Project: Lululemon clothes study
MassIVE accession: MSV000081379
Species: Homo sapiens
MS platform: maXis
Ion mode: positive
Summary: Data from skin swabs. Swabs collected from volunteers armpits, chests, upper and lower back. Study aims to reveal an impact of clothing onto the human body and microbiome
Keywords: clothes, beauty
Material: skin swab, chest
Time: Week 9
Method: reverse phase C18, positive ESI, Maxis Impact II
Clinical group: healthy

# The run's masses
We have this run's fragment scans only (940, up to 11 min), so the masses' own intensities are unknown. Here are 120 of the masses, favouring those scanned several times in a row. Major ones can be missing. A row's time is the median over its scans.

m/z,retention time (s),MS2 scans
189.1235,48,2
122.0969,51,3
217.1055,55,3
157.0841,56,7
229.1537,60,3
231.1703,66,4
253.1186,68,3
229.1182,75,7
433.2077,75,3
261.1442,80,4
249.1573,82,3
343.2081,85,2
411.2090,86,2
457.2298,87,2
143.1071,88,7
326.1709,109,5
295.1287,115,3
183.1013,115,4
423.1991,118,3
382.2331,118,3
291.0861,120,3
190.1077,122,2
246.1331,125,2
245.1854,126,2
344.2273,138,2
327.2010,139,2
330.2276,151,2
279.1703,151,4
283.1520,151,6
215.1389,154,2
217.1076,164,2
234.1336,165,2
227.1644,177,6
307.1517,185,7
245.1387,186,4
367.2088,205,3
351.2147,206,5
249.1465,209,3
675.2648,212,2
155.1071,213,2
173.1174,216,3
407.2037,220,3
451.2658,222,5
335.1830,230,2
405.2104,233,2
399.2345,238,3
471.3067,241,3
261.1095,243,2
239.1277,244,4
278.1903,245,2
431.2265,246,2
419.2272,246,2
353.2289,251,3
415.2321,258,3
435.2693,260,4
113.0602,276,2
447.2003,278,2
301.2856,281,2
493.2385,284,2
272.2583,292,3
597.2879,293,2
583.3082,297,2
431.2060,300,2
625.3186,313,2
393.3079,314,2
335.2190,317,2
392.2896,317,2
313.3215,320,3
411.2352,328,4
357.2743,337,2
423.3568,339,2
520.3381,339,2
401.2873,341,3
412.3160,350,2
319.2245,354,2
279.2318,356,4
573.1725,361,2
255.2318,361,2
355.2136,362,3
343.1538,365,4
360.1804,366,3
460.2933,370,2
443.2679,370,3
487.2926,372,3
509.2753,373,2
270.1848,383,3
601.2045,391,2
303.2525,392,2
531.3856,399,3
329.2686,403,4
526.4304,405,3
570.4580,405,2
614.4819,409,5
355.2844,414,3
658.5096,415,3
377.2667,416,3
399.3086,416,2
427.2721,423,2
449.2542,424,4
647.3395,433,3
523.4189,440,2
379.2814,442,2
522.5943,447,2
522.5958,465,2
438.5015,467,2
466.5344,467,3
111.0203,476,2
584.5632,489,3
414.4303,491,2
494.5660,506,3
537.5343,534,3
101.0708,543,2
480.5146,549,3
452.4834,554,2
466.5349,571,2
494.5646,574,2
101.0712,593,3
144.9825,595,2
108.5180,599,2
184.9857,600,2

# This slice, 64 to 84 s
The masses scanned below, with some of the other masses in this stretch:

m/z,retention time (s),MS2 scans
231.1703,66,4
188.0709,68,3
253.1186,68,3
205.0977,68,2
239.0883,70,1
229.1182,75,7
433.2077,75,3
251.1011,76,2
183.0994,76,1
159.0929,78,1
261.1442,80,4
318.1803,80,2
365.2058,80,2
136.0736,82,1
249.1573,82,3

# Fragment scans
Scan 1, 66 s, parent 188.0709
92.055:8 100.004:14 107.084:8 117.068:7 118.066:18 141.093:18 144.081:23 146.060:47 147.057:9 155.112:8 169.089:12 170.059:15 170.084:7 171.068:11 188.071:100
The ion is C11H10NO2+.
Fragment ions: 188.071 precursor | 170.059 C11H8NO+ | 146.060 C9H8NO+ | 144.081 C10H10N+ | 118.066 C8H8N+ | 117.068 C9H9+

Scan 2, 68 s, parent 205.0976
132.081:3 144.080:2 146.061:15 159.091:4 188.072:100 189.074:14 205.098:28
[M+H]+ of C11H12N2O2, probably Tryptophan, NC(Cc1c[nH]c2ccccc12)C(=O)O. Likely class: Indoles and derivatives.
Structure candidates for C11H12N2O2 [M+H]+, most likely first: 0.83 Tryptophan, NC(Cc1c[nH]c2ccccc12)C(=O)O | 0.17 other
Fragment ions: 205.098 precursor | 188.072 C11H10NO2+ | 159.091 C10H11N2+ tryptophan immonium | 146.061 C9H8NO+

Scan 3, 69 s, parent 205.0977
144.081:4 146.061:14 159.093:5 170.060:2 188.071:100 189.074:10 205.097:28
Neutral formula C11H12N2O2 ([M+H]+); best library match Tryptophan, SMILES NC(Cc1c[nH]c2ccccc12)C(=O)O. Could also be O=C(O)CNCc1c[nH]c2ccccc12.
Fragment ions: 205.097 precursor | 188.071 C11H10NO2+ | 170.060 C11H8NO+ | 159.093 C10H11N2+ | 146.061 C9H8NO+ | 144.081 C10H10N+

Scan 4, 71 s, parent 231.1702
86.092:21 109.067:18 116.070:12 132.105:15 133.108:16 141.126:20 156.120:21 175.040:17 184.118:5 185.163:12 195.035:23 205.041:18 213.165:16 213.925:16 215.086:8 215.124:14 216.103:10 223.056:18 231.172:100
The ion is C11H23N2O3+. A better scan would help confirm this. Much of the strong signal is not assigned to this ion.

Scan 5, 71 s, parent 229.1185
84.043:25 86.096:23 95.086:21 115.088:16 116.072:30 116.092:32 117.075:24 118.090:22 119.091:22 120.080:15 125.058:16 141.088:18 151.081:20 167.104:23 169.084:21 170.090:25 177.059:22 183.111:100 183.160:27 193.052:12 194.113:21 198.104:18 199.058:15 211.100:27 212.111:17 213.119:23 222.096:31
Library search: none. No formula scored well. By mass alone: 116.072 C5H10NO2+, 115.088 C5H11N2O+, 86.096 C5H12N+. Possible markers: 86.096 (leucine or isoleucine immonium).

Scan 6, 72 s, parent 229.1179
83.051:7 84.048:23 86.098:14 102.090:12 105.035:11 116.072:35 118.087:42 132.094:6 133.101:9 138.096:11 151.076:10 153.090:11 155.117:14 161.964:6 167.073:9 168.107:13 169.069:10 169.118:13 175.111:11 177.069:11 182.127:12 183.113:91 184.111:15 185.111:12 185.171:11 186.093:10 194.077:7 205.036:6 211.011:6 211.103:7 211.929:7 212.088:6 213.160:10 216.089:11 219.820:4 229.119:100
Ion C10H17N2O4+, likely [M+H]+ of C10H16N2O4; structure open. Likely class: Carboxylic acids and derivatives.
Structure candidates for C10H16N2O4 [M+H]+, most likely first: 0.43 Pyroglutamylvaline, CC(C)C(NC(=O)C1CCC(=O)N1)C(=O)O | 0.57 other
Fragment ions: 229.119 precursor | 183.113 C9H15N2O2+ | 155.117 C8H15N2O+ | 153.090 C9H13O2+ | 151.076 C9H11O2+ | 118.087 C5H12NO2+ | 116.072 C5H10NO2+ | 105.035 C7H5O+ | 102.090 C5H12NO+ | 86.098 C5H12N+ | 83.051 C5H7O+

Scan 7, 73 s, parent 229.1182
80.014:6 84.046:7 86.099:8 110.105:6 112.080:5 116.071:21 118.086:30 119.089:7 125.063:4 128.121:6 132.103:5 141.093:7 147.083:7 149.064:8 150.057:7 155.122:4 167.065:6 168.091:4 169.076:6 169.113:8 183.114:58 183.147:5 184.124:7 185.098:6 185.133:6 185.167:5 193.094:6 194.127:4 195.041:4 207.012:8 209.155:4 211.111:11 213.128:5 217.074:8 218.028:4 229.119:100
Ion C10H17N2O4+, likely [M+H]+ of C10H16N2O4; structure open. Likely class: Carboxylic acids and derivatives.
Structure candidates for C10H16N2O4 [M+H]+, most likely first: 0.43 Pyroglutamylvaline, CC(C)C(NC(=O)C1CCC(=O)N1)C(=O)O | 0.57 other
Fragment ions: 229.119 precursor | 183.114 C9H15N2O2+ | 150.057 C8H8NO2+ | 132.103 C6H14NO2+ | 118.086 C5H12NO2+ | 116.071 C5H10NO2+ | 84.046 C4H6NO+ | 80.014 C4H2NO+

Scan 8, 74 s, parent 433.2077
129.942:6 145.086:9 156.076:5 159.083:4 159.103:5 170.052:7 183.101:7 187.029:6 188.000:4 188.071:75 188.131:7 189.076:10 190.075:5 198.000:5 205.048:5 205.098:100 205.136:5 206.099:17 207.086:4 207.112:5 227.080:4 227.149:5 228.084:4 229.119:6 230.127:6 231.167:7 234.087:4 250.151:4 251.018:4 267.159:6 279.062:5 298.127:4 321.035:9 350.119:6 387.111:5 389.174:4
Best ion formula, uncertain: C26H29N2O4+. A better scan would help confirm this.
Fragment ions: 279.062 C17H11O4+ | 267.159 C15H23O4+ | 229.119 C10H17N2O4+ | 227.080 C13H11N2O2+ | 207.112 C11H15N2O2+ | 205.098 C11H13N2O2+ | 205.048 C11H9O4+ | 188.071 C11H10NO2+ | 183.101 C10H15O3+ | 159.103 C8H15O3+ | 145.086 C7H13O3+

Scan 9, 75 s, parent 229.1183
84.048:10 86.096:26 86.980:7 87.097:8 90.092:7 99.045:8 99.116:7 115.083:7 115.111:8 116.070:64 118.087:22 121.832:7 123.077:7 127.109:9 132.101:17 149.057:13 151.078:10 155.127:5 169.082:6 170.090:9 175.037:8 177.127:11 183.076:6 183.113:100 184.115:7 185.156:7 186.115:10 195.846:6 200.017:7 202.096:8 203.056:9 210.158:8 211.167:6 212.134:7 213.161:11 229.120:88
Ion C10H17N2O4+, likely [M+H]+ of C10H16N2O4; structure open. Likely class: Carboxylic acids and derivatives.
Structure candidates for C10H16N2O4 [M+H]+, most likely first: 0.43 Pyroglutamylvaline, CC(C)C(NC(=O)C1CCC(=O)N1)C(=O)O | 0.57 other
Fragment ions: 229.120 precursor | 183.113 C9H15N2O2+ | 183.076 C8H11N2O3+ | 149.057 C4H9N2O4+ | 132.101 C6H14NO2+ | 123.077 C3H11N2O3+ | 118.087 C5H12NO2+ | 116.070 C5H10NO2+ | 115.111 C7H15O+ | 99.116 C7H15+ | 99.045 C5H7O2+ | 90.092 C4H12NO+ | 86.096 C5H12N+

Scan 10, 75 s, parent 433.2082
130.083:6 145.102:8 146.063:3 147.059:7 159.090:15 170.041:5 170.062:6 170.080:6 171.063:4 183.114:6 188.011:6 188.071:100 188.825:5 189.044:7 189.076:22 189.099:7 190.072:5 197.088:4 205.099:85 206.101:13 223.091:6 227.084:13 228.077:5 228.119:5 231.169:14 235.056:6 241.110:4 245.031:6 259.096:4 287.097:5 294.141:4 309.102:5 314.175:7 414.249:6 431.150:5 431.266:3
Best ion formula, uncertain: C26H29N2O4+. A better scan would help confirm this.
Fragment ions: 314.175 C19H24NO3+ | 227.084 C18H11+ | 205.099 C11H13N2O2+ | 188.071 C11H10NO2+ | 183.114 C9H15N2O2+ | 170.080 C8H12NO3+ | 170.062 C11H8NO+ | 145.102 C11H13+

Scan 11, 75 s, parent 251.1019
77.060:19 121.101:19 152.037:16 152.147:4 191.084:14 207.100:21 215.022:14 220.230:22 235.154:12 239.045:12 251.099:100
Elutes with scan 6, and the two masses fit one molecule, C10H16N2O4, as [M+H]+ there and [M+Na]+ here. So this ion is probably C10H16N2NaO4+.

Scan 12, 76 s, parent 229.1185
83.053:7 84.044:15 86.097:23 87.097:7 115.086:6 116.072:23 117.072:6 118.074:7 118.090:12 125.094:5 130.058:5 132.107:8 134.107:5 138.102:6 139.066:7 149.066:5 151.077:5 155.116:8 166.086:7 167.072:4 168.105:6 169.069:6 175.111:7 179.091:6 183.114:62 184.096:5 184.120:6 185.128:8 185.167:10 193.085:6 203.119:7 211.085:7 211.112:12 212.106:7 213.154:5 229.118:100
Ion C10H17N2O4+, likely [M+H]+ of C10H16N2O4; structure open. Likely class: Carboxylic acids and derivatives.
Structure candidates for C10H16N2O4 [M+H]+, most likely first: 0.32 Pyroglutamylvaline, CC(C)C(NC(=O)C1CCC(=O)N1)C(=O)O | 0.68 other
Fragment ions: 229.118 precursor | 185.128 C9H17N2O2+ | 184.096 C9H14NO3+ | 183.114 C9H15N2O2+ | 166.086 C9H12NO2+ | 151.077 C9H11O2+ | 116.072 C5H10NO2+ | 115.086 C5H11N2O+ | 86.097 C5H12N+ | 84.044 C4H6NO+

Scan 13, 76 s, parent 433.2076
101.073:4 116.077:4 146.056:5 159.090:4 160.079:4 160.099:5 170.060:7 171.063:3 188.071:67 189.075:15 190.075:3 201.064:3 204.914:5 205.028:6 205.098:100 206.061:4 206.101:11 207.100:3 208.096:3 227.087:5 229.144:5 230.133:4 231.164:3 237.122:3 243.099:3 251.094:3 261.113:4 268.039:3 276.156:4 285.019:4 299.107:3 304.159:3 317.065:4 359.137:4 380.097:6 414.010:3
Best ion formula, uncertain: C21H29N4O6+.
Fragment ions: 276.156 C11H22N3O5+ | 261.113 C15H17O4+ | 227.087 C18H11+ | 205.098 C11H13N2O2+ | 188.071 C11H10NO2+ | 170.060 C11H8NO+ | 146.056 C4H8N3O3+

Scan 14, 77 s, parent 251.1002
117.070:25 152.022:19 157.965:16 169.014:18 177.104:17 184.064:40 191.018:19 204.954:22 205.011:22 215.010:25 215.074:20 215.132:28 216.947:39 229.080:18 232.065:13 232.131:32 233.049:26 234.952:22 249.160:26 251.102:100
Elutes with scan 6, and the two masses fit one molecule, C10H16N2O4, as [M+H]+ there and [M+Na]+ here. That would make the ion C10H16N2NaO4+.

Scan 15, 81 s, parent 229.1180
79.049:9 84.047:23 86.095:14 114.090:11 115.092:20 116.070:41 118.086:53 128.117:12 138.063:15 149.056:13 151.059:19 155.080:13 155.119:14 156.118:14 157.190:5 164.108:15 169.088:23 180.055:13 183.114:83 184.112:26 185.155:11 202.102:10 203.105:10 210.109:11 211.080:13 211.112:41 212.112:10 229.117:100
Likely Pyroglutamylvaline, CC(C)C(NC(=O)C1CCC(=O)N1)C(=O)O or a close isomer (C10H16N2O4, [M+H]+). Likely class: Carboxylic acids and derivatives.
Structure candidates for C10H16N2O4 [M+H]+, most likely first: 0.43 Pyroglutamylvaline, CC(C)C(NC(=O)C1CCC(=O)N1)C(=O)O | 0.57 other
Fragment ions: 229.117 precursor | 203.105 C8H15N2O4+ | 183.114 C9H15N2O2+ | 155.119 C8H15N2O+ | 155.080 C7H11N2O2+ | 149.056 C4H9N2O4+ | 118.086 C5H12NO2+ | 116.070 C5H10NO2+ | 114.090 C6H12NO+ | 86.095 C5H12N+

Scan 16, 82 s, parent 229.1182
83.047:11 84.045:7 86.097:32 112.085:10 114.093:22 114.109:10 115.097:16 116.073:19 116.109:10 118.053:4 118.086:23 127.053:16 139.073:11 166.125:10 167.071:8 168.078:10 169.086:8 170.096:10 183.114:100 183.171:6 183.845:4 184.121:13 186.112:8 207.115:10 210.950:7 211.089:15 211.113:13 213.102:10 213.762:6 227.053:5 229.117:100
Ion C10H17N2O4+, likely [M+H]+ of C10H16N2O4; structure open. Likely class: Carboxylic acids and derivatives.
Structure candidates for C10H16N2O4 [M+H]+, most likely first: 0.21 Pyroglutamylvaline, CC(C)C(NC(=O)C1CCC(=O)N1)C(=O)O | 0.79 other
Fragment ions: 229.117 precursor | 186.112 C9H16NO3+ | 183.114 C9H15N2O2+ | 169.086 C9H13O3+ | 167.071 C9H11O3+ | 139.073 C3H11N2O4+ | 118.086 C5H12NO2+ | 86.097 C5H12N+ | 84.045 C4H6NO+

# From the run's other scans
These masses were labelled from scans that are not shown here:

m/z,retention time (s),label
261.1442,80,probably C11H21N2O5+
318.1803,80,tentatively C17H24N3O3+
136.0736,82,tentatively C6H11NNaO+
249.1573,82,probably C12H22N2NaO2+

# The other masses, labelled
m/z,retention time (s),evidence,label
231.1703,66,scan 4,probably C11H23N2O3+ (the spectrum may be mixed)
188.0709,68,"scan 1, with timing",probably [M+H-NH3]+ of the molecule that gives 205.0977 (likely Tryptophan)
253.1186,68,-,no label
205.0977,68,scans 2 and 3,"likely Tryptophan, C11H12N2O2 [M+H]+"
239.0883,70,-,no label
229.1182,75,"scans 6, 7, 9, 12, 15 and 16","likely Pyroglutamylvaline or an isomer, C10H16N2O4 [M+H]+"
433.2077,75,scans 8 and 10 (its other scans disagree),tentatively C26H29N2O4+
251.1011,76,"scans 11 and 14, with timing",probably [M+Na]+ of the molecule that gives 229.1182 (likely Pyroglutamylvaline or an isomer)
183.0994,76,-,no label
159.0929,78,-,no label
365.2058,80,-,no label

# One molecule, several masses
- At 68 s, 2 masses probably come from one molecule, likely Tryptophan (C11H12N2O2): 205.0977 [M+H]+ and 188.0709 [M+H-NH3]+.
- At 75 s, 2 masses probably come from one molecule, likely Pyroglutamylvaline or an isomer (C10H16N2O4): 229.1182 [M+H]+ and 251.1011 [M+Na]+.